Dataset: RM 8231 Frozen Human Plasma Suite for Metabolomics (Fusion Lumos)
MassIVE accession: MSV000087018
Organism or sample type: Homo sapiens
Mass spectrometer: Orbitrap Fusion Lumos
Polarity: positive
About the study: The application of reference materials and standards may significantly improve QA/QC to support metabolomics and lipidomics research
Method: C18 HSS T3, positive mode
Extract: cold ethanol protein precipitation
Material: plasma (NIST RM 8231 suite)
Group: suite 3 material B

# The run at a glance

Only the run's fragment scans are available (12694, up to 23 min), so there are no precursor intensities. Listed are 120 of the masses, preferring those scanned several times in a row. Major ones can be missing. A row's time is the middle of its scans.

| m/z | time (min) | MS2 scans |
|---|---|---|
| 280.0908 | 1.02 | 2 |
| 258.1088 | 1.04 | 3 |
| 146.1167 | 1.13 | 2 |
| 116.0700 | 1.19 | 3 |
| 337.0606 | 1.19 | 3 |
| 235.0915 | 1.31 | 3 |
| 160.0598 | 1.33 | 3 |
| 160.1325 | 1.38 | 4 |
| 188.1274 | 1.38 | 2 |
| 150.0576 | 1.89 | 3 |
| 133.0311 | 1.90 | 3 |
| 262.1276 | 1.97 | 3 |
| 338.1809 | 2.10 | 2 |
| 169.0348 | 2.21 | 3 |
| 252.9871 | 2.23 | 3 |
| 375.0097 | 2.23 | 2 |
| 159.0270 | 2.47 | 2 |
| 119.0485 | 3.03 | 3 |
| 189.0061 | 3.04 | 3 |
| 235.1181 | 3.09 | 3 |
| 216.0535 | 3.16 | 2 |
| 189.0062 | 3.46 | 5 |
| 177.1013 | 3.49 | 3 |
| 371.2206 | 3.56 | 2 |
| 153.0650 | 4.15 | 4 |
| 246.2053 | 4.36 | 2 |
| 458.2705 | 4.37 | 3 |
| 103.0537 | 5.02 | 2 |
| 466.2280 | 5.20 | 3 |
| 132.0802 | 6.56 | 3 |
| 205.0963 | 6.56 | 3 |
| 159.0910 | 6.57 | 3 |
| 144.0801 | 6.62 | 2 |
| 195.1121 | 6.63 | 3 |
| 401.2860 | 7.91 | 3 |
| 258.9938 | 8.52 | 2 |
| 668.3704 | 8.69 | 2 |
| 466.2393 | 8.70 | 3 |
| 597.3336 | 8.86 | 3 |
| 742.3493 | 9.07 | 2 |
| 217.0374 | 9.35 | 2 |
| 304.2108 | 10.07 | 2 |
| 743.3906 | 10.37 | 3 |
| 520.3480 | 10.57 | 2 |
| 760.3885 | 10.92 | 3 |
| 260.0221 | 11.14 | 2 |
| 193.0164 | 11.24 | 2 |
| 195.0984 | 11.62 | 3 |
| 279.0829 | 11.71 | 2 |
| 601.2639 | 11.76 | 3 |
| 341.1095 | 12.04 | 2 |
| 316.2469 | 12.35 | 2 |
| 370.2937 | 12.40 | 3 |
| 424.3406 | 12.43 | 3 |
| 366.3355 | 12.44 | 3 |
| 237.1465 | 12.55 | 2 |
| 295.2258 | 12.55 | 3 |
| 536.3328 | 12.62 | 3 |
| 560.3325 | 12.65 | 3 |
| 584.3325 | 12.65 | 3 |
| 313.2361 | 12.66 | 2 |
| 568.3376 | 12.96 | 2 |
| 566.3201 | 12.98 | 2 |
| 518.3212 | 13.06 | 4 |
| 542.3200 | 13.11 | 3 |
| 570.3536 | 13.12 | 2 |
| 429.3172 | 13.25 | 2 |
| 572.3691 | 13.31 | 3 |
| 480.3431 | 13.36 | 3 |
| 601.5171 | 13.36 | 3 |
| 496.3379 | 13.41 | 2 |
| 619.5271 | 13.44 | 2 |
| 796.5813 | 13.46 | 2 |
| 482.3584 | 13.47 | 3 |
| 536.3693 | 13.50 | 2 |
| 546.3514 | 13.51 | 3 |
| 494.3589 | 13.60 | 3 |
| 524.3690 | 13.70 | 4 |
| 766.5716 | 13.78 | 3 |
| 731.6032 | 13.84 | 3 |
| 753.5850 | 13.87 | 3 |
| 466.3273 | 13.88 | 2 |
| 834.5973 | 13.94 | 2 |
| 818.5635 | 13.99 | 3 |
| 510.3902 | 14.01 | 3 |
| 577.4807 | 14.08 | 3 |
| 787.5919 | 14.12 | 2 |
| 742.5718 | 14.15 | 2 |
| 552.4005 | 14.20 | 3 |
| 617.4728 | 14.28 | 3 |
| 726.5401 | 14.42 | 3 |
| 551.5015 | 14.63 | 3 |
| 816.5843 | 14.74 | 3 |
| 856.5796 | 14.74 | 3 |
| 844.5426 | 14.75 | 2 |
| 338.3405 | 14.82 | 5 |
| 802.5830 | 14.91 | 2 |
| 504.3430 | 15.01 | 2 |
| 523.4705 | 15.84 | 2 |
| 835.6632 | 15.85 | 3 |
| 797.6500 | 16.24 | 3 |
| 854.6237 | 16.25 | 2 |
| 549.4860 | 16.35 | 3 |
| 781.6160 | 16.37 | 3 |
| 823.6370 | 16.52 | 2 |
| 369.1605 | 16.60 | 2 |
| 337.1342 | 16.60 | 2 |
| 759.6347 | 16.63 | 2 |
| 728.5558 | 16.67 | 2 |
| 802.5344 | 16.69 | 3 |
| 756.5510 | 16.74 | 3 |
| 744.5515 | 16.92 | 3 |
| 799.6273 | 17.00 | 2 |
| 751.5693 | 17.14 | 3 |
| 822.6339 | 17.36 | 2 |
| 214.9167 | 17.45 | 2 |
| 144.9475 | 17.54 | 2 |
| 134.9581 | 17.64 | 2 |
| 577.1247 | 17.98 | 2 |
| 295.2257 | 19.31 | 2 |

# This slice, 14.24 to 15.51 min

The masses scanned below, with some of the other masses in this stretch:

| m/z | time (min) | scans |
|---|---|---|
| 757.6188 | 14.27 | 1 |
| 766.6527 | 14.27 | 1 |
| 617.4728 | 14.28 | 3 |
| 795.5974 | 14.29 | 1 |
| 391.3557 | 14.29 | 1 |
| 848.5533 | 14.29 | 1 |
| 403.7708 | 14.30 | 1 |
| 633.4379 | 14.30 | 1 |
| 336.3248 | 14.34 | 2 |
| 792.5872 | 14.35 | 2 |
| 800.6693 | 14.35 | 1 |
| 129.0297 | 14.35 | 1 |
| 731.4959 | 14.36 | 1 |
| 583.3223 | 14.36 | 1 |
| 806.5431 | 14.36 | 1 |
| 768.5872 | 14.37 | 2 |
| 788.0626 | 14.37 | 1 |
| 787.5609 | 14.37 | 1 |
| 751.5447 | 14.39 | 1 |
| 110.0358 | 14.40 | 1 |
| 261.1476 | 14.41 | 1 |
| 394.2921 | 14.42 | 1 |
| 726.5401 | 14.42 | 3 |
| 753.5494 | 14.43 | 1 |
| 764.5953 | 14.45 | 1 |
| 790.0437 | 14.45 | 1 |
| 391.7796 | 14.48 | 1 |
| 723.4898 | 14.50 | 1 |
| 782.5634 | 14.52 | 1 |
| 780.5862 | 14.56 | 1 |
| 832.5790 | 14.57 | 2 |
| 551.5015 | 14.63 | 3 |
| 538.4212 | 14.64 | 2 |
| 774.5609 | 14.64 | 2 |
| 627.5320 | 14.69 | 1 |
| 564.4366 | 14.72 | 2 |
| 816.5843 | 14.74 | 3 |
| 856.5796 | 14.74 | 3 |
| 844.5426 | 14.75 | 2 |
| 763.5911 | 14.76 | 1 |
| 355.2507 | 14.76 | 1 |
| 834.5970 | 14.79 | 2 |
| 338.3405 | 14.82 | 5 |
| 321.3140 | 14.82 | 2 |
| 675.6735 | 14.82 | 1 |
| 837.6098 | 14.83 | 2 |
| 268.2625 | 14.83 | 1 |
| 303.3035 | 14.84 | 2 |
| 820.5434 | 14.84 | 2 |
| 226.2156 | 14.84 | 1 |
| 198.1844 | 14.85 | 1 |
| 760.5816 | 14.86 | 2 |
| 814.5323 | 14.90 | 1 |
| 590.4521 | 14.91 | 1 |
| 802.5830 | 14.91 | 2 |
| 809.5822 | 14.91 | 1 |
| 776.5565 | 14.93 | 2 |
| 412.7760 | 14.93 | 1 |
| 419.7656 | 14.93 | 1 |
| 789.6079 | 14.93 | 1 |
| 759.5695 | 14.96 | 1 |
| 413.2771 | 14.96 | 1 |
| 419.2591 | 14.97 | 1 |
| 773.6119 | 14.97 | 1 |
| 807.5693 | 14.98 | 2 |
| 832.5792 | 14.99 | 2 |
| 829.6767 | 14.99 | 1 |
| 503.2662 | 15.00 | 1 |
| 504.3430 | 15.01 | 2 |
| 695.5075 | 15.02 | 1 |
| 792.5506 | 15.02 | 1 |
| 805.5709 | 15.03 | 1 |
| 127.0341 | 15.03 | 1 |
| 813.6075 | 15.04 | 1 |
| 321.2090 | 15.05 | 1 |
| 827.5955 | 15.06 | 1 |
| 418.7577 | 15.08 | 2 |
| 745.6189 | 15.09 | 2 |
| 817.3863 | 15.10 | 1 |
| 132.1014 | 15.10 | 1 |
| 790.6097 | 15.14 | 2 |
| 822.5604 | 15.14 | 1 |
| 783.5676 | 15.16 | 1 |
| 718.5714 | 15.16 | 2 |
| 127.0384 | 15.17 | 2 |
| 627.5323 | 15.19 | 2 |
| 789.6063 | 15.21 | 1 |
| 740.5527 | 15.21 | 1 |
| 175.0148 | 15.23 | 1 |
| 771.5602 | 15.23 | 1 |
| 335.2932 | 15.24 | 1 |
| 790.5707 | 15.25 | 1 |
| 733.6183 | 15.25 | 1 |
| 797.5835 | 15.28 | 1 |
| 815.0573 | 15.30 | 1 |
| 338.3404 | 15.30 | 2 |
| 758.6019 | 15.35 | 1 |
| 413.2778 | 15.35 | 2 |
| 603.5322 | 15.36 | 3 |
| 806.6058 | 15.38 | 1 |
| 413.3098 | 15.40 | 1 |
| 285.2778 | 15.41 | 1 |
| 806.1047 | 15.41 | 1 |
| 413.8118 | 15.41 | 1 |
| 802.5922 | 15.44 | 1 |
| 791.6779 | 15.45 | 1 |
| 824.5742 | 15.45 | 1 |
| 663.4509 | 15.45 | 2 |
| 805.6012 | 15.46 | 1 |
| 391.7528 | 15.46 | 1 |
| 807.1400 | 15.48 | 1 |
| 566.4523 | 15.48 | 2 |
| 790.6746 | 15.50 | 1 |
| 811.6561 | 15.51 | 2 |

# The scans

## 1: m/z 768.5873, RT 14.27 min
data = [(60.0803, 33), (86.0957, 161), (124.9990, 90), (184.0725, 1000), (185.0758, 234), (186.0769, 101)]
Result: Lipid: PC O-36:4 (C44H82NO7P, [M+H]+).

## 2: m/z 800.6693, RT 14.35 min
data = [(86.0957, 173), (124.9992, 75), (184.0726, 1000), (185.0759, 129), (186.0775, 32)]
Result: Likely the lipid SM 41:2;O2 (C46H91N2O6P, [M+H]+). The selected precursor is its M+1 isotope peak.

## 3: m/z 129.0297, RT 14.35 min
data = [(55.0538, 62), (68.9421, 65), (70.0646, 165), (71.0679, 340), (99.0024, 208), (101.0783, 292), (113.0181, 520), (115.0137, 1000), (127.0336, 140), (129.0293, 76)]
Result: Probably not a sample metabolite as such: magnesium adduct ion, MgC6H5N2+.

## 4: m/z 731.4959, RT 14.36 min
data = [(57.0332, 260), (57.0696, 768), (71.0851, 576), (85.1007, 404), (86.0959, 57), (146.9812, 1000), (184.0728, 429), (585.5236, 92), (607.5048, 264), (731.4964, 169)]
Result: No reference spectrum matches. No confident formula. Low-mass fragments fit 86.0959 C5H12N+, 85.1007 C6H13+, 71.0851 C5H11+, 57.0696 C4H9+, 57.0332 C3H5O+.

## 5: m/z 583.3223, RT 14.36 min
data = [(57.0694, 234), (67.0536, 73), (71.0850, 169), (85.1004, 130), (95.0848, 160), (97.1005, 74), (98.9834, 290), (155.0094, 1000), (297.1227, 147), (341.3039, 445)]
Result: Likely the lipid LPI 18:0 (C27H53O12P, [M+H-H2O]+).

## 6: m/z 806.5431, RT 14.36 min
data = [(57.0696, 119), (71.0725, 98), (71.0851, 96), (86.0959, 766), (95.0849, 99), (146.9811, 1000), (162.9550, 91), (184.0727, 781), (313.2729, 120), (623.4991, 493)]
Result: Comes out with scan 1, and the two masses fit one molecule, C44H82NO7P, as [M+H]+ there and [M+K]+ here. Without that clue: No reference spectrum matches. No confident formula. Low-mass fragments fit 95.0849 C7H11+, 86.0959 C5H12N+, 71.0851 C5H11+, 57.0696 C4H9+.

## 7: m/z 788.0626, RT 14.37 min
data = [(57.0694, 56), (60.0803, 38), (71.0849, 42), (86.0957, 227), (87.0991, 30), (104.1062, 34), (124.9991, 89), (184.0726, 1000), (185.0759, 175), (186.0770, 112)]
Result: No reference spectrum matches. No confident formula. Low-mass fragments fit 86.0957 C5H12N+, 57.0694 C4H9+.

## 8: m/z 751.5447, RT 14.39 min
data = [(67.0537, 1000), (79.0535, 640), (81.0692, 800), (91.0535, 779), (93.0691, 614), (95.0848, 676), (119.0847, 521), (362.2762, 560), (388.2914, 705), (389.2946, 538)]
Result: Composition C43H77NO7P+; not identified further. Likely class: Glycerophospholipids. The selected precursor is its M+1 isotope peak.

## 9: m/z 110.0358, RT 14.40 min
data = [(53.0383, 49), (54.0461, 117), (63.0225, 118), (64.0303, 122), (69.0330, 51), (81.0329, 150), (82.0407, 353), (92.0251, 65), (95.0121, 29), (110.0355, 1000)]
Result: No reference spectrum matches. No confident formula. Mass differences fit H2O to 92.0251, CO to 82.0407, CH2O2 to 64.0303. Low-mass fragments fit 95.0121 C5H3O2+, 81.0329 C5H5O+, 69.0330 C4H5O+, 63.0225 C5H3+, 53.0383 C4H5+.

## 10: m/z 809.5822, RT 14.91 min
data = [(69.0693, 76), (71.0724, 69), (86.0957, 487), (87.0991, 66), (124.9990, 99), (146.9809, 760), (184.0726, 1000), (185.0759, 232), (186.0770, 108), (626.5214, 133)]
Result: Tentative composition C44H84NNaO8P+. Likely class: Glycerophospholipids. The selected precursor is its M+1 isotope peak.

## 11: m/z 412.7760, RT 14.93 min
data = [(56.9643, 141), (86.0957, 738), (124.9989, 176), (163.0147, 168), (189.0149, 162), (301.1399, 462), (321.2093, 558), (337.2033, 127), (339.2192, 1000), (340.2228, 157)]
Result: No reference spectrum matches. No confident formula. Low-mass fragments fit 86.0957 C5H12N+.

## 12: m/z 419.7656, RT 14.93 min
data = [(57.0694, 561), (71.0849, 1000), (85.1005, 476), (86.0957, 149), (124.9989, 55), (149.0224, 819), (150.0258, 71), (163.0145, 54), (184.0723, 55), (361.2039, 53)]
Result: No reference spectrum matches. No confident formula. Low-mass fragments fit 86.0957 C5H12N+, 85.1005 C6H13+, 71.0849 C5H11+, 57.0694 C4H9+.

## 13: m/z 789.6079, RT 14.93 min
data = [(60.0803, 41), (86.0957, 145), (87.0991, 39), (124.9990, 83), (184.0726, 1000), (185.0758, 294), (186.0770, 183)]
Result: A weak lead: PC 33:0, C41H82NO8P, [M+CH3CN+H]+. This ion alone may not settle the call.

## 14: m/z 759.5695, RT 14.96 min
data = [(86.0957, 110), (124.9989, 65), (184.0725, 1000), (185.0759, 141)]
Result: A weak lead: PC 34:2, C42H80NO8P, [M+H]+. The selected precursor is its M+1 isotope peak.

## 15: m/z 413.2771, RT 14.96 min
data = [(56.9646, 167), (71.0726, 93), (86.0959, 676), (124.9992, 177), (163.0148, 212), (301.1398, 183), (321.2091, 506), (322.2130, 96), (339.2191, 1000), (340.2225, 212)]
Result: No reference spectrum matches. No confident formula. Low-mass fragments fit 86.0959 C5H12N+.

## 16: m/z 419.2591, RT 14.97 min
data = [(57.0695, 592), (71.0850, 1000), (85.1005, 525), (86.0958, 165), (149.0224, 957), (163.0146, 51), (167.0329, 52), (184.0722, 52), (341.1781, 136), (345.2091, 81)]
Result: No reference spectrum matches. No confident formula. Low-mass fragments fit 86.0958 C5H12N+, 85.1005 C6H13+, 71.0850 C5H11+, 57.0695 C4H9+.

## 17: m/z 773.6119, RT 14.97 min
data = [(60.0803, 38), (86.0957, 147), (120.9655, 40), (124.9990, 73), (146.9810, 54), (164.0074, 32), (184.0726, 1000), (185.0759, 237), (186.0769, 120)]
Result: Likely the lipid SM 38:2;O3 (C43H85N2O7P, [M+H]+).

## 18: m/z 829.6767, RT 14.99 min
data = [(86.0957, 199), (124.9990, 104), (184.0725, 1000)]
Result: Tentative composition C47H94N2O7P+.

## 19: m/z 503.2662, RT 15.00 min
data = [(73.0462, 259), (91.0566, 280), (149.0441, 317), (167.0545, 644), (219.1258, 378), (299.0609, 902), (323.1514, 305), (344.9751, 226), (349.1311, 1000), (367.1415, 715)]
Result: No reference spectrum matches. No confident formula.

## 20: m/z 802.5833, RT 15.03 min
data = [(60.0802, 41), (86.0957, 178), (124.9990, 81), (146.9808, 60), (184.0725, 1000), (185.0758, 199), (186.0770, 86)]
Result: Tentative composition C44H83NO9P+. The selected precursor is its M+2 isotope peak.

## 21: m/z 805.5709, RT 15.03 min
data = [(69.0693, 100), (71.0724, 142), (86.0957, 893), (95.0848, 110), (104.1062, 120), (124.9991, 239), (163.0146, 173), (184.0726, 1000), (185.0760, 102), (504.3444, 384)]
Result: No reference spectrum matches. No confident formula. Low-mass fragments fit 104.1062 C5H14NO+, 95.0848 C7H11+, 86.0957 C5H12N+, 69.0693 C5H9+.

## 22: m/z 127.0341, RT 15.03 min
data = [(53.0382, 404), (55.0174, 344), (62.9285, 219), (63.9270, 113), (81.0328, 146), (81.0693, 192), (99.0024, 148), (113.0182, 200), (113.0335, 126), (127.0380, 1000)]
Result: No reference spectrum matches. No confident formula. Mass differences fit C2H4 to 99.0024. Low-mass fragments fit 53.0382 C4H5+.

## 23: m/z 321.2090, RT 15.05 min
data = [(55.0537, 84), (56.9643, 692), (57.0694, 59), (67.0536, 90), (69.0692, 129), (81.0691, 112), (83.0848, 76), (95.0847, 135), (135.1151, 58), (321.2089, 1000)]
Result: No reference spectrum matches. No confident formula. Low-mass fragments fit 95.0847 C7H11+, 81.0691 C6H9+, 69.0692 C5H9+, 67.0536 C5H7+, 55.0537 C4H7+.

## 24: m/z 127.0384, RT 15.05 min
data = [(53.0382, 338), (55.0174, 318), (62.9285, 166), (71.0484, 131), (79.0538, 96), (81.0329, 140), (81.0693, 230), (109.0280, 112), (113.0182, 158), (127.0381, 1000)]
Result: Composition C6H7O3+; not identified further.

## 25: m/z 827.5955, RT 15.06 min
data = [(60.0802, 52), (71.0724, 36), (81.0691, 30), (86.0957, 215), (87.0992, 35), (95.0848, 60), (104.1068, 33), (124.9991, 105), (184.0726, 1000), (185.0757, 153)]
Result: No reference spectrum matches. No confident formula. Low-mass fragments fit 95.0848 C7H11+, 86.0957 C5H12N+, 60.0802 C3H10N+.

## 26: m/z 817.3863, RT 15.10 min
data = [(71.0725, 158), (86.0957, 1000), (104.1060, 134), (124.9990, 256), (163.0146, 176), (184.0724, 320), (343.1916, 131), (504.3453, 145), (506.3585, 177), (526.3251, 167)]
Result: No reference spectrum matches. No confident formula. Low-mass fragments fit 104.1060 C5H14NO+, 86.0957 C5H12N+.

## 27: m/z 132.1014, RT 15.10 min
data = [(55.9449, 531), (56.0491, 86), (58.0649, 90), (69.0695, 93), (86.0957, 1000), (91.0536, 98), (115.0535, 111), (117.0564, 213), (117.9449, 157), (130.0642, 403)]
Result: C6H14NO2+; most likely C6H13NO2 as [M+H]+. No structure assigned.

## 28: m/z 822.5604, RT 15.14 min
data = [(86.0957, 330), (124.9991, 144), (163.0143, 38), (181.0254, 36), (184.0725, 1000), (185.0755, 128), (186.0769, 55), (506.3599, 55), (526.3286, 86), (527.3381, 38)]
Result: C46H81NO9P+; most likely C46H80NO9P as [M+H]+. No structure assigned. Likely class: Glycerophospholipids.

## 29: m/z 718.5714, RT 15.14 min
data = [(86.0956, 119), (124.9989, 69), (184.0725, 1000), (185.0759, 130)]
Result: ether phosphatidylcholine; PC O-32:1; C40H80NO7P; [M+H]+.

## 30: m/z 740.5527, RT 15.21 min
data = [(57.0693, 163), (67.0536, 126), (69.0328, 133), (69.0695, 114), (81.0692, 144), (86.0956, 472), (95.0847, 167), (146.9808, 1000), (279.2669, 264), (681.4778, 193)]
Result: Elutes with scan 29, and together they fit one molecule, C40H80NO7P, as [M+H]+ there and [M+Na]+ here. That would make the ion C40H80NNaO7P+.

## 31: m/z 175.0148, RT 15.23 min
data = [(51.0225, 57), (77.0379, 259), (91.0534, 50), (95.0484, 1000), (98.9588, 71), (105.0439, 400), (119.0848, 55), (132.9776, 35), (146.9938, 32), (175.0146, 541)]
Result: [M+H]+ of C6H7O4P; probably Phenylphosphoric acid, O=P(O)(O)Oc1ccccc1 or a near isomer. Likely class: Organic phosphoric acids and derivatives.
Candidates for C6H7O4P [M+H]+, with the chance of each:
- 0.43 Phenylphosphoric acid, O=P(O)(O)Oc1ccccc1
- 0.03 O=[PH](O)OOc1ccccc1 (in silico)
- 0.54 none of these

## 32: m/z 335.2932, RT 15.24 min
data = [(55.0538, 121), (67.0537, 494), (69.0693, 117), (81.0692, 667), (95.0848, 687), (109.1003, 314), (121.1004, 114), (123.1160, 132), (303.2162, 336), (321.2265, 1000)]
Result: Composition C22H39O2+; not identified further. Likely class: Fatty Acyls.

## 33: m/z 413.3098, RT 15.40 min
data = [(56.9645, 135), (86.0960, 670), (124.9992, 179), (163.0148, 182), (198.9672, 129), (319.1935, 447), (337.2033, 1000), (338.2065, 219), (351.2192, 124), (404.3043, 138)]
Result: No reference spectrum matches. No confident formula. Low-mass fragments fit 86.0960 C5H12N+.

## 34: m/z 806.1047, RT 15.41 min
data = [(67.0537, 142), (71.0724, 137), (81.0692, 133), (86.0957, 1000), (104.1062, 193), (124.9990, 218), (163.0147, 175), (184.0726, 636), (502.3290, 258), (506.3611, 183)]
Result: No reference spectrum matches. No confident formula. Low-mass fragments fit 104.1062 C5H14NO+, 86.0957 C5H12N+, 81.0692 C6H9+, 67.0537 C5H7+. Often a marker: 104.1062 (choline); isomers are possible.

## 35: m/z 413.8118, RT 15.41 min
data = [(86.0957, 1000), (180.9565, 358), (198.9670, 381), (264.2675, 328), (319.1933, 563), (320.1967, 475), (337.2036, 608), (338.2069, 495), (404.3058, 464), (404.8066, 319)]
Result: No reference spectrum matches. No confident formula. Low-mass fragments fit 86.0957 C5H12N+.

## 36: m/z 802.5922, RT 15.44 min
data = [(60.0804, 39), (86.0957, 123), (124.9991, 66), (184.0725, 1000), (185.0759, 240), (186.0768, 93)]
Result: Lipid PC 36:2;O (C44H84NO9P, [M+H]+); chains and positions are not fixed.

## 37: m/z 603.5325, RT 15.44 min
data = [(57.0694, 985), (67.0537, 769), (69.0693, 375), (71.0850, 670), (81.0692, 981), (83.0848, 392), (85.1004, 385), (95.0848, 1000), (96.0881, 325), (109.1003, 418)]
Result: C39H71O4+; most likely C39H72O5 as [M+H-H2O]+. No structure assigned. Likely class: Glycerolipids.

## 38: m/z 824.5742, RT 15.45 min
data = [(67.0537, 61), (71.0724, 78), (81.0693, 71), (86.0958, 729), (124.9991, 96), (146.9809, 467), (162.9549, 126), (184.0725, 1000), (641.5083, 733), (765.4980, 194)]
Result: Appears at about the same time as scan 36, and together they fit one molecule, C44H84NO9P, as [M+H]+ there and [M+Na]+ here. From this scan alone: Likely the lipid PC 38:5;O (C46H82NO9P, [M+H]+). A better scan would help confirm this.

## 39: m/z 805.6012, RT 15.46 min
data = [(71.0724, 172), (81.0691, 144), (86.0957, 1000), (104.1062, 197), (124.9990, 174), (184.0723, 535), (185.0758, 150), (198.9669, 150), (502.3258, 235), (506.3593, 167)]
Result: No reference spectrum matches. No confident formula. Low-mass fragments fit 104.1062 C5H14NO+, 86.0957 C5H12N+, 81.0691 C6H9+. Often a marker: 104.1062 (choline); isomers are possible.

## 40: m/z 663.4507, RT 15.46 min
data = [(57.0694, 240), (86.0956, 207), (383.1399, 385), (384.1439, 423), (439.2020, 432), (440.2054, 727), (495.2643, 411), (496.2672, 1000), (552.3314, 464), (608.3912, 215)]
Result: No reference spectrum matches. No confident formula. Low-mass fragments fit 86.0956 C5H12N+, 57.0694 C4H9+.

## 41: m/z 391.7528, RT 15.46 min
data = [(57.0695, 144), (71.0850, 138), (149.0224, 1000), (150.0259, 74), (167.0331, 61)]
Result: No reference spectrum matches. No confident formula. Low-mass fragments fit 71.0850 C5H11+, 57.0695 C4H9+.

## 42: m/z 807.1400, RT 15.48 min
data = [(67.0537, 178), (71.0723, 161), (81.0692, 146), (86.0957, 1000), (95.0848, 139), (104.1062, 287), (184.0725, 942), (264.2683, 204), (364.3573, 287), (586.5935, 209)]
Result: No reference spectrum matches. No confident formula. Low-mass fragments fit 104.1062 C5H14NO+, 95.0848 C7H11+, 86.0957 C5H12N+, 81.0692 C6H9+, 67.0537 C5H7+. Often a marker: 104.1062 (choline); isomers are possible.

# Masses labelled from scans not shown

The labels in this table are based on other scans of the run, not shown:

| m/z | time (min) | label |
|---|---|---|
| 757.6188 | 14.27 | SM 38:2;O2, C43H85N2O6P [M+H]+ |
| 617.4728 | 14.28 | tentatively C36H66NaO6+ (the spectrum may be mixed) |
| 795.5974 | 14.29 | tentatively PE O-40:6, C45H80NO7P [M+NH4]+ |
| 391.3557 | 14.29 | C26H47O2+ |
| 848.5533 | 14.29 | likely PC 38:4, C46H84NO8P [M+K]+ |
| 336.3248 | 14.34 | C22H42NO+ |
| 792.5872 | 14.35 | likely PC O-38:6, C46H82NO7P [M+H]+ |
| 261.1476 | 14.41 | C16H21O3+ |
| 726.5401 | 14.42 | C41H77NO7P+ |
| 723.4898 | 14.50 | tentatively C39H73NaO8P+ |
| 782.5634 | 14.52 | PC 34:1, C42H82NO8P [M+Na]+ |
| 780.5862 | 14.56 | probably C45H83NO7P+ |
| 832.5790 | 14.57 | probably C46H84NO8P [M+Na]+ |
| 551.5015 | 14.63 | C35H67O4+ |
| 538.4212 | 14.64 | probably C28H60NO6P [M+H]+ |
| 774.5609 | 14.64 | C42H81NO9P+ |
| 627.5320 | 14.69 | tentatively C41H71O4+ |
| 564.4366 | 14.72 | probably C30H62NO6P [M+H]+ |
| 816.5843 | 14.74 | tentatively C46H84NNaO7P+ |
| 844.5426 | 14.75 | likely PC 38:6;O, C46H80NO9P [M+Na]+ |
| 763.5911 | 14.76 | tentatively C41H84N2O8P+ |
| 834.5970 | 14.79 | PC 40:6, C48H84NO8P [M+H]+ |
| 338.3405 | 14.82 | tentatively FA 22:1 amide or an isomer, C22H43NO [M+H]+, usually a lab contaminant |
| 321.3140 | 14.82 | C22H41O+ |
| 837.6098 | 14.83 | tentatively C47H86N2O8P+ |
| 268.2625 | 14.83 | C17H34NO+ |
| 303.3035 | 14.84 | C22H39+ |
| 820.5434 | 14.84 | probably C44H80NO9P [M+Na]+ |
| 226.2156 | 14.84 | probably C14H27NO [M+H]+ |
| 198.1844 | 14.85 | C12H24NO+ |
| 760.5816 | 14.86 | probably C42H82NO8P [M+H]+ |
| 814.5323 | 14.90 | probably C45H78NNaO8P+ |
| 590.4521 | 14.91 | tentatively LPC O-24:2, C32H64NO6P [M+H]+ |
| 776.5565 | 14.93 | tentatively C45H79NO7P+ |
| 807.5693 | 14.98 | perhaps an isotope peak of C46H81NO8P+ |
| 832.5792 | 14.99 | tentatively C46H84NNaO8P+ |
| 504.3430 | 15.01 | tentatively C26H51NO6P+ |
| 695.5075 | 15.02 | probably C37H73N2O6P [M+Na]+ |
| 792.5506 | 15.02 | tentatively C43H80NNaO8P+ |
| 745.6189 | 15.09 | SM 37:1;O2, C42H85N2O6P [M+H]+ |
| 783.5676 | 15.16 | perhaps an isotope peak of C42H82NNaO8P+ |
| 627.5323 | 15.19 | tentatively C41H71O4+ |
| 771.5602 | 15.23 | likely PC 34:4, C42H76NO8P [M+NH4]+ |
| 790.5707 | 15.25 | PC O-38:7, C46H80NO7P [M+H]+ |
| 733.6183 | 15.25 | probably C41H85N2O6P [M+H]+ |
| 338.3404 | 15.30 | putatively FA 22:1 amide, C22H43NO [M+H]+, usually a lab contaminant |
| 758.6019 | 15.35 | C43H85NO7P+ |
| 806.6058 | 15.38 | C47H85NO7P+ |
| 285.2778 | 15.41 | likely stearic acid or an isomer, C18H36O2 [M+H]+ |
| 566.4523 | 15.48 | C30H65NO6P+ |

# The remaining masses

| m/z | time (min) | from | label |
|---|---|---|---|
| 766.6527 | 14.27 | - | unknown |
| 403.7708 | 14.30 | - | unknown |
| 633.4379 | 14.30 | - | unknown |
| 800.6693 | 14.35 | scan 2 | perhaps an isotope peak of C46H92N2O6P+ |
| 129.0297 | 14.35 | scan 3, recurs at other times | probably a magnesium adduct ion (perhaps background, or a peak's tail) |
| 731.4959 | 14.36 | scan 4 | unknown |
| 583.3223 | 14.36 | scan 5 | likely LPI 18:0, C27H53O12P [M+H-H2O]+ |
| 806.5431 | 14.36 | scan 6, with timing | probably [M+K]+ of the molecule that gives 768.5872 (PC O-36:4) |
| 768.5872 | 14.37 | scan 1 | PC O-36:4, C44H82NO7P [M+H]+ |
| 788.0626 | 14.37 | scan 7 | unknown |
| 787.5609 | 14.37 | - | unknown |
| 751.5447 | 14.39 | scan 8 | perhaps an isotope peak of C43H77NO7P+ |
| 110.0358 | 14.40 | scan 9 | unknown |
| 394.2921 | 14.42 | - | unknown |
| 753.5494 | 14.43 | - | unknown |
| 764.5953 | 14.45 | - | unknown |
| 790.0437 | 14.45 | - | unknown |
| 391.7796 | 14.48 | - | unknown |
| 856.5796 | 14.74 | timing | probably [M+Na]+ of the molecule that gives 834.5970 (PC 40:6) |
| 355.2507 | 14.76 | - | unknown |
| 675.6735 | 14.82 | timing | probably [2M+H]+ of the molecule that gives 338.3405 (tentatively FA 22:1 amide or an isomer), usually a lab contaminant |
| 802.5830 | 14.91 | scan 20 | perhaps an isotope peak of C44H83NO9P+ |
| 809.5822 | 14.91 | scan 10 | perhaps an isotope peak of C44H84NNaO8P+ |
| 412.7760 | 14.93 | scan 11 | unknown |
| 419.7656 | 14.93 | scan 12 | unknown |
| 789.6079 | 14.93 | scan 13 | tentatively PC 33:0, C41H82NO8P [M+CH3CN+H]+ |
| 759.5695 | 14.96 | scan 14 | perhaps an isotope peak of C42H81NO8P+ |
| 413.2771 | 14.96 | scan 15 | unknown |
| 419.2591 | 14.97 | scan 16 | unknown |
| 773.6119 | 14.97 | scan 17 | likely SM 38:2;O3, C43H85N2O7P [M+H]+ |
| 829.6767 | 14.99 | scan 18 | tentatively C47H94N2O7P+ |
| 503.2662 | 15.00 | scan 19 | unknown |
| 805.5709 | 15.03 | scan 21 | unknown |
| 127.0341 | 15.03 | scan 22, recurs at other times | unknown (perhaps background, or a peak's tail) |
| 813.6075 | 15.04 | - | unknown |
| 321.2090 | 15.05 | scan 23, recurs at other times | unknown (perhaps background, or a peak's tail) |
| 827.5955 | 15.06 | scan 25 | unknown |
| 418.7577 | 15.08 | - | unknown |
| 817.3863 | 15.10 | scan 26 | unknown |
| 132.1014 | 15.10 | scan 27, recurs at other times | probably C6H13NO2 [M+H]+ (perhaps background, or a peak's tail) |
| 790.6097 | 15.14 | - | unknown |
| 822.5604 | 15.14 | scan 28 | probably C46H80NO9P [M+H]+ |
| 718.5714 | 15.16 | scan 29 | PC O-32:1, C40H80NO7P [M+H]+ |
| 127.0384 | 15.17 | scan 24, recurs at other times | probably C6H7O3+ (perhaps background, or a peak's tail) |
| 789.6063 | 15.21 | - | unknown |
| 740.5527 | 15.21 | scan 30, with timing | probably [M+Na]+ of the molecule that gives 718.5714 (PC O-32:1) |
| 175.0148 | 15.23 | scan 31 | likely Phenylphosphoric acid or an isomer, C6H7O4P [M+H]+ |
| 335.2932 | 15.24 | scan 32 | C22H39O2+ |
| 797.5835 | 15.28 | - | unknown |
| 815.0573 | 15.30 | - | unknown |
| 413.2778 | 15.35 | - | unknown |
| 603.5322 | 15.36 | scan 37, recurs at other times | probably C39H72O5 [M+H-H2O]+ (perhaps background, or a peak's tail) |
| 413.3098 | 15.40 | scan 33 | unknown |
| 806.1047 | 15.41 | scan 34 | unknown |
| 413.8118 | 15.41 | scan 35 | unknown |
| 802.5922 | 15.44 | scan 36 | PC 36:2;O, C44H84NO9P [M+H]+ |
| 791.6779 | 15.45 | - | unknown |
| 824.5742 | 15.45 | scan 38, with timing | likely PC 38:5;O, C46H82NO9P [M+H]+, though it may just be [M+Na]+ of the molecule that gives 802.5922 (PC 36:2;O) |
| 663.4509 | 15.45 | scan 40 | unknown |
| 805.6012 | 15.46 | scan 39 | unknown |
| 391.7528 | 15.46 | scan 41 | unknown |
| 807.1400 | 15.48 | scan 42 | unknown |
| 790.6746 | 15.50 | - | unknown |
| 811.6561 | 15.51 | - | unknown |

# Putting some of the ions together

- At 14.37 min, 2 masses probably come from one molecule, PC O-36:4 (C44H82NO7P): 768.5872 [M+H]+ and 806.5431 [M+K]+.
- At 14.79 min, 2 masses probably come from one molecule, PC 40:6 (C48H84NO8P): 834.5970 [M+H]+ and 856.5796 [M+Na]+.
- At 14.82 min, 2 masses probably come from one molecule, tentatively FA 22:1 amide or an isomer (C22H43NO), usually a lab contaminant: 338.3405 [M+H]+ and 675.6735 [2M+H]+.
- At 15.16 min, 2 masses probably come from one molecule, PC O-32:1 (C40H80NO7P): 718.5714 [M+H]+ and 740.5527 [M+Na]+.